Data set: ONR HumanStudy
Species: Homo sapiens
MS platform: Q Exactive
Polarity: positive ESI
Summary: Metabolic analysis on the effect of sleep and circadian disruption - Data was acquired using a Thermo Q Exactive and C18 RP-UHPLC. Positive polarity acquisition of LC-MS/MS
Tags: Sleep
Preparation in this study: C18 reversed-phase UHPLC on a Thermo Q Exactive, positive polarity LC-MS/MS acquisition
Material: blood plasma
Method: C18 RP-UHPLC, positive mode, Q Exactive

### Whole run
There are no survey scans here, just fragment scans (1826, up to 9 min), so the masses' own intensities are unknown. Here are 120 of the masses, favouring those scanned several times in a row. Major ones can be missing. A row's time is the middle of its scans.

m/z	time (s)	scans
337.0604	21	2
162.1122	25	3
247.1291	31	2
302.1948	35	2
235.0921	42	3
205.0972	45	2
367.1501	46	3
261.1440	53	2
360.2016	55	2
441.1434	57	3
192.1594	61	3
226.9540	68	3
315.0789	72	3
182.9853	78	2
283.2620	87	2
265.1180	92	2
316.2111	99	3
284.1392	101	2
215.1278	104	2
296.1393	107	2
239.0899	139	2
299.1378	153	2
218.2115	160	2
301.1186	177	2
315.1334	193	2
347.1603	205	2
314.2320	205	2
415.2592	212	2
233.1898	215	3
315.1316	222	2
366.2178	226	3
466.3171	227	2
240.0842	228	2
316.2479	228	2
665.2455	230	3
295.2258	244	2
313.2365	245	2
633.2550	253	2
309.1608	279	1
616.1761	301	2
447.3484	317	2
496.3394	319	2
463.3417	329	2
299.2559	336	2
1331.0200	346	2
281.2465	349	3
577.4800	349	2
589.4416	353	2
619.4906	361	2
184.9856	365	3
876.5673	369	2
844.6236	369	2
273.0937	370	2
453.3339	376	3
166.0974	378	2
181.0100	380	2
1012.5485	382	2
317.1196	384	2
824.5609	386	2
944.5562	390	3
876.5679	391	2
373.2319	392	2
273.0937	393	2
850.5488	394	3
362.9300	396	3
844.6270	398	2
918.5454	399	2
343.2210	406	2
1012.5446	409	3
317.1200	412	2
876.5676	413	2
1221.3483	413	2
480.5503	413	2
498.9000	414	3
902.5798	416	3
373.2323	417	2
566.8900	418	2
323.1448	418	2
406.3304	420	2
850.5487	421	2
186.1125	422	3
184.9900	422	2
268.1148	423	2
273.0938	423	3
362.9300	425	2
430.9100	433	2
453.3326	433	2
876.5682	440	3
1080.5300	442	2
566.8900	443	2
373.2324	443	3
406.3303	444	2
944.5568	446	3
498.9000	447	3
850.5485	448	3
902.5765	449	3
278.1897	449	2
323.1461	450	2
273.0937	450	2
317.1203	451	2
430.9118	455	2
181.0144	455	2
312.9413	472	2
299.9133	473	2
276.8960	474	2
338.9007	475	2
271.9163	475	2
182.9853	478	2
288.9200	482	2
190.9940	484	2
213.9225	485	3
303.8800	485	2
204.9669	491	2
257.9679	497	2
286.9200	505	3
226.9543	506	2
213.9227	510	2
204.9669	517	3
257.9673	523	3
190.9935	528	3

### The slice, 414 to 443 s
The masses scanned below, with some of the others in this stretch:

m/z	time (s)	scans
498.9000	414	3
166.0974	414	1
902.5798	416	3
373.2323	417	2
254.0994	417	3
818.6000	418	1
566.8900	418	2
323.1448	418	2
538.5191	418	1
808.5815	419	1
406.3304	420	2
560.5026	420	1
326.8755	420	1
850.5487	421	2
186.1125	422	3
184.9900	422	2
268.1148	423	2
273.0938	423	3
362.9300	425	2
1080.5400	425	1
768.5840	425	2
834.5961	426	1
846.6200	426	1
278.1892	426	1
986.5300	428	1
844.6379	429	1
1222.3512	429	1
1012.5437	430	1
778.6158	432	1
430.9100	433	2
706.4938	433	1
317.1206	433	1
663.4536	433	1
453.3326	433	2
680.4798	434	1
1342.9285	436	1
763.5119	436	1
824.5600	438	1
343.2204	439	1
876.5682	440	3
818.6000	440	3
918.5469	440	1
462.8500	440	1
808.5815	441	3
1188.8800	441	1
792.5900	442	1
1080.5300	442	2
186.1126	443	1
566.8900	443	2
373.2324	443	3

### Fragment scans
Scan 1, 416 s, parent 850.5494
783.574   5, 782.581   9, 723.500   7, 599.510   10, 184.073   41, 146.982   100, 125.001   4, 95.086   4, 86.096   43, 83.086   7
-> Low-mass fragments fit 86.096 C5H12N+, 83.086 C6H11+. No formula scored well. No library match.

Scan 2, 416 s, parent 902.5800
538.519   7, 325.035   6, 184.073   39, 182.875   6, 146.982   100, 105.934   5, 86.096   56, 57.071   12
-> Low-mass fragments fit 86.096 C5H12N+, 57.071 C4H9+. No formula scored well. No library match.

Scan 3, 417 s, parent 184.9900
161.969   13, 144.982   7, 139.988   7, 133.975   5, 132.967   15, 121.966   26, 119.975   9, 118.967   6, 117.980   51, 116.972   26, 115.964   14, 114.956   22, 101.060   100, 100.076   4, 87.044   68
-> Reads as inorganic or metal-containing ion. Confidence 0.80.

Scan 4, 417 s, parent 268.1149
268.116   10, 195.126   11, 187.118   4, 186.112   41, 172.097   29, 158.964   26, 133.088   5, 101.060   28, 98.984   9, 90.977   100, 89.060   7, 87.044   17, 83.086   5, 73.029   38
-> Low-mass fragments fit 89.060 C4H9O2+, 87.044 C4H7O2+, 83.086 C6H11+, 73.029 C3H5O2+. No formula scored well. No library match.

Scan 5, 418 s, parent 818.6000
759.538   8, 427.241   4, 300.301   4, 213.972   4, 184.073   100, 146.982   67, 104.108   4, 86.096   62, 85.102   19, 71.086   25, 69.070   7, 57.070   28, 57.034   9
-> Low-mass fragments fit 86.096 C5H12N+, 85.102 C6H13+, 71.086 C5H11+, 69.070 C5H9+, 57.070 C4H9+, 57.034 C3H5O+. No formula scored well. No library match.

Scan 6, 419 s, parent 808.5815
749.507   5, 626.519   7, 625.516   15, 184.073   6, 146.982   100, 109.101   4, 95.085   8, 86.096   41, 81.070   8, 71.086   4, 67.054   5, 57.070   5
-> Ion C44H84NNaO8P+, likely [M+Na]+ of C44H84NO8P; structure open. Confidence 0.73. Class: Glycerophospholipids.
Peaks: m/z 57.070 C4H9+ | m/z 67.054 C5H7+ | m/z 71.086 C5H11+ | m/z 81.070 C6H9+ | m/z 86.096 C5H12N+ | m/z 95.085 C7H11+ | m/z 109.101 C8H13+ | m/z 146.982 C2H5NaO4P+ | m/z 749.507 C41H75NaO8P+ (C3H9N lost)

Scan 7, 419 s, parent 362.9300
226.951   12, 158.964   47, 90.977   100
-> Reads as salt cluster ion. Confidence 0.97.

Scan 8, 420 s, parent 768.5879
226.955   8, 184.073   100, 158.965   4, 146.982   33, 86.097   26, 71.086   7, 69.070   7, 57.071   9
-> Likely the lipid PC O-36:4 (C44H82NO7P, [M+H]+). Confidence 0.78.
Peaks: m/z 57.071 C4H9+ | m/z 69.070 C5H9+ | m/z 71.086 C5H11+ | m/z 86.097 C5H12N+ | m/z 184.073 C5H15NO4P+

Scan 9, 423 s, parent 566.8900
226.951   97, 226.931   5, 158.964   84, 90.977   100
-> Reads as salt cluster ion. Confidence 0.80.

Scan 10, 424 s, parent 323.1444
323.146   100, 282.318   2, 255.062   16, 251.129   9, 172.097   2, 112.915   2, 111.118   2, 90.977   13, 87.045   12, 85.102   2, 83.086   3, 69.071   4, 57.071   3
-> Low-mass fragments fit 172.097 C8H14NO3+, 87.045 C4H7O2+, 85.102 C6H13+, 83.086 C6H11+, 69.071 C5H9+, 57.071 C4H9+. No formula scored well. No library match.

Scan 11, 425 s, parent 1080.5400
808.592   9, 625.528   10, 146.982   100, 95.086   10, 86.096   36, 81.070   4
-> Low-mass fragments fit 95.086 C7H11+, 86.096 C5H12N+. No formula scored well. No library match.

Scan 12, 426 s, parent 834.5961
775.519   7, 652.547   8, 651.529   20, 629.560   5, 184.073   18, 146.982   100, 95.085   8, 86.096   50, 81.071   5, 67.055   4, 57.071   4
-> Ion C46H86NNaO8P+, likely [M+Na]+ of C46H86NO8P; structure open. Confidence 0.82.
Peaks: m/z 57.071 C4H9+ | m/z 67.055 C5H7+ | m/z 81.071 C6H9+ | m/z 86.096 C5H12N+ | m/z 95.085 C7H11+ | m/z 146.982 C2H5NaO4P+

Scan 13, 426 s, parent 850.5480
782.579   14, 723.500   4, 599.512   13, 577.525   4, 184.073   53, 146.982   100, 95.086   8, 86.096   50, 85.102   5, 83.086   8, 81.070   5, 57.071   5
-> Low-mass fragments fit 95.086 C7H11+, 86.096 C5H12N+, 83.086 C6H11+. No formula scored well. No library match.

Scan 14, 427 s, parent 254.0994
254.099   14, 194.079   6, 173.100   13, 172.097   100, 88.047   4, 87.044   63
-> Tentatively 2-[acetyl(2-acetyloxyethyl)amino]ethyl acetate, CC(=O)OCCN(CCOC(C)=O)C(C)=O (C10H17NO5, [M+Na]+). Confidence 0.65.
Peaks: m/z 87.044 C4H7O2+ | m/z 172.097 C8H14NO3+ (C2H3NaO2 lost) | m/z 194.079 C8H13NNaO3+ (C2H4O2 lost) | m/z 254.099 precursor
Chance of each structure for C10H17NO5 [M+Na]+: 2-[acetyl(2-acetyloxyethyl)amino]ethyl acetate, CC(=O)OCCN(CCOC(C)=O)C(C)=O: 65% | something else: 35%

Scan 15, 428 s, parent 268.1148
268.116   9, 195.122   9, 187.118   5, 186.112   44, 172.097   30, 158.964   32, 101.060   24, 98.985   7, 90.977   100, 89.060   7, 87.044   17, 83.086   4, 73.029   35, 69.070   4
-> Low-mass fragments fit 89.060 C4H9O2+, 87.044 C4H7O2+, 73.029 C3H5O2+. No formula scored well. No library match.

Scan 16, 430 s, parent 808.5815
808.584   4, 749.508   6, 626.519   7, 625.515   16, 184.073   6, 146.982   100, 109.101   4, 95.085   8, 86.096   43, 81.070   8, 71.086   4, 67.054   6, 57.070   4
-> Ion C44H84NNaO8P+, likely [M+Na]+ of C44H84NO8P; structure open. Confidence 0.73.
Peaks: m/z 57.070 C4H9+ | m/z 67.054 C5H7+ | m/z 71.086 C5H11+ | m/z 81.070 C6H9+ | m/z 86.096 C5H12N+ | m/z 95.085 C7H11+ | m/z 109.101 C8H13+ | m/z 146.982 C2H5NaO4P+ | m/z 749.508 C41H75NaO8P+ (C3H9N lost) | m/z 808.584 precursor

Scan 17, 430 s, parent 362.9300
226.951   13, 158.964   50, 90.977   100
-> Reads as salt cluster ion. Confidence 0.97.

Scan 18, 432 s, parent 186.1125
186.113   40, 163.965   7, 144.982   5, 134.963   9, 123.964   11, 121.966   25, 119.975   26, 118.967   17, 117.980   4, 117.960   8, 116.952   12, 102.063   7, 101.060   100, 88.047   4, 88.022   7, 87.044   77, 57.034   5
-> Best ion formula, uncertain: C9H16NO3+. Confidence 0.63.
Peaks: m/z 57.034 C3H5O+ | m/z 87.044 C4H7O2+ (C5H9NO lost) | m/z 101.060 C5H9O2+ (C4H7NO lost) | m/z 186.113 precursor

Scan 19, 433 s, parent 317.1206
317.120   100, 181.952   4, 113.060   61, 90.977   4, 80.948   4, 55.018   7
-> Best ion formula, uncertain: C12H22NaO8+. Another ion of the same compound would help confirm this. Confidence 0.73.
Peaks: m/z 55.018 C3H3O+ | m/z 113.060 C6H9O2+ | m/z 317.120 precursor

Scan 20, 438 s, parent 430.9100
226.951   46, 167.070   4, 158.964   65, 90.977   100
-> Reads as salt cluster ion. Confidence 0.80.

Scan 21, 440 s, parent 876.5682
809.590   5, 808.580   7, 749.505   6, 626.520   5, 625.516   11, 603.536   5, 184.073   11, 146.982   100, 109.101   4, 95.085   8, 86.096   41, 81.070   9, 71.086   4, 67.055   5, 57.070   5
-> Low-mass fragments fit 95.085 C7H11+, 86.096 C5H12N+, 81.070 C6H9+. No formula scored well. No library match.

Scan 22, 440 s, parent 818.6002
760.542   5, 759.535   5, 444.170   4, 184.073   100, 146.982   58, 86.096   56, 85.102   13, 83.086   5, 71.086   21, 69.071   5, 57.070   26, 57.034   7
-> Low-mass fragments fit 86.096 C5H12N+, 85.102 C6H13+, 71.086 C5H11+, 57.070 C4H9+, 57.034 C3H5O+. No formula scored well. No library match.

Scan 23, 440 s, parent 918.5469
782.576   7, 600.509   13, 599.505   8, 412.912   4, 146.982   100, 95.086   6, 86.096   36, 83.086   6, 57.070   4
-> Low-mass fragments fit 95.086 C7H11+, 86.096 C5H12N+, 83.086 C6H11+. No formula scored well. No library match.

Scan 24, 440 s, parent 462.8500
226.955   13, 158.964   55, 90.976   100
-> Reads as salt cluster ion (C4H8O10Cl2Na6K+). Confidence 0.87.

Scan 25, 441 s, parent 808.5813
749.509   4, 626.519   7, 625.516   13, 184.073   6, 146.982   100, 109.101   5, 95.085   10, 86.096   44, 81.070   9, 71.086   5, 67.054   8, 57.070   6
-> Ion C44H84NNaO8P+, likely [M+Na]+ of C44H84NO8P; structure open. Confidence 0.73. Class: Glycerophospholipids.
Peaks: m/z 57.070 C4H9+ | m/z 67.054 C5H7+ | m/z 71.086 C5H11+ | m/z 81.070 C6H9+ | m/z 86.096 C5H12N+ | m/z 95.085 C7H11+ | m/z 109.101 C8H13+ | m/z 146.982 C2H5NaO4P+ | m/z 749.509 C41H75NaO8P+ (C3H9N lost)

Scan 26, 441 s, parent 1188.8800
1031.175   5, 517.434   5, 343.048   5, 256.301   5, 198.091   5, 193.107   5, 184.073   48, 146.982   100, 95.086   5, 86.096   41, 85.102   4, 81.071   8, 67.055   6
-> Low-mass fragments fit 86.096 C5H12N+, 81.071 C6H9+, 67.055 C5H7+. No formula scored well. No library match.

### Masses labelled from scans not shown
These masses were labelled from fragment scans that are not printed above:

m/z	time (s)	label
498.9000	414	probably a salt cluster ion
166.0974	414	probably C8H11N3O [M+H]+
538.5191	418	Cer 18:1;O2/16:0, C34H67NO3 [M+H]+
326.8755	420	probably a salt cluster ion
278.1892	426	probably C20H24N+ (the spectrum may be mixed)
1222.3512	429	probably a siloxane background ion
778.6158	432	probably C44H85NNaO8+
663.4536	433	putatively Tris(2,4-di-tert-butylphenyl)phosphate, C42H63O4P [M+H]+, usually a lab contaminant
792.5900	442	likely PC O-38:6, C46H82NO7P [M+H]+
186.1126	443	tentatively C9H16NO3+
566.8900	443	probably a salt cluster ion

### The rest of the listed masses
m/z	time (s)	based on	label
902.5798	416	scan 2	unassigned
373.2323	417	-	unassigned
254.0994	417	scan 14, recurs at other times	tentatively 2-[acetyl(2-acetyloxyethyl)amino]ethyl acetate, C10H17NO5 [M+Na]+, usually a lab contaminant (perhaps background, or a peak's tail)
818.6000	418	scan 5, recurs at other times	unassigned (perhaps background, or a peak's tail)
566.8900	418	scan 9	probably a salt cluster ion
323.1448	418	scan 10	unassigned
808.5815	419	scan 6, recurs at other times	probably C44H84NO8P [M+Na]+ (perhaps background, or a peak's tail)
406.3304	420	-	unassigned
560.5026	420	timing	probably [M+Na]+ of the molecule that gives 538.5191 (Cer 18:1;O2/16:0)
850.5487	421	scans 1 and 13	unassigned
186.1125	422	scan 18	tentatively C9H16NO3+
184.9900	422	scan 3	probably an inorganic or metal-containing ion
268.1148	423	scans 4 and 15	unassigned
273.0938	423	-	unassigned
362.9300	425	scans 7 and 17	probably a salt cluster ion
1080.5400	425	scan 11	unassigned
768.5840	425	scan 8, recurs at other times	likely PC O-36:4, C44H82NO7P [M+H]+ (perhaps background, or a peak's tail)
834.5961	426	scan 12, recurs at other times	probably C46H86NO8P [M+Na]+ (perhaps background, or a peak's tail)
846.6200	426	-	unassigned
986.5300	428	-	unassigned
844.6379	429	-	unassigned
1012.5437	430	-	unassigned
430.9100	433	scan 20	probably a salt cluster ion
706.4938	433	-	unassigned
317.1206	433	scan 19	tentatively C12H22NaO8+
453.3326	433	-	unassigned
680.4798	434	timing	probably [M+NH4]+ of the molecule that gives 663.4536 (putatively Tris(2,4-di-tert-butylphenyl)phosphate), usually a lab contaminant
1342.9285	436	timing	probably [2M+NH4]+ of the molecule that gives 663.4536 (putatively Tris(2,4-di-tert-butylphenyl)phosphate), usually a lab contaminant
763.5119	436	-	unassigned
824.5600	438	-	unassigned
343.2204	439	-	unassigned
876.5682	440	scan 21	unassigned
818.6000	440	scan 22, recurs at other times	unassigned (perhaps background, or a peak's tail)
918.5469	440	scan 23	unassigned
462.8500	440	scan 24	probably a salt cluster ion
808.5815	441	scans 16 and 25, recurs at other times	probably C44H84NO8P [M+Na]+ (perhaps background, or a peak's tail)
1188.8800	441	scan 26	unassigned
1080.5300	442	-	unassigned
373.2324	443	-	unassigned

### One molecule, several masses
- At 418 s, 2 masses probably come from one molecule, Cer 18:1;O2/16:0 (C34H67NO3): 538.5191 [M+H]+ and 560.5026 [M+Na]+.
- At 433 s, 3 masses probably come from one molecule, putatively Tris(2,4-di-tert-butylphenyl)phosphate (C42H63O4P), usually a lab contaminant: 663.4536 [M+H]+, 680.4798 [M+NH4]+ and 1342.9285 [2M+NH4]+.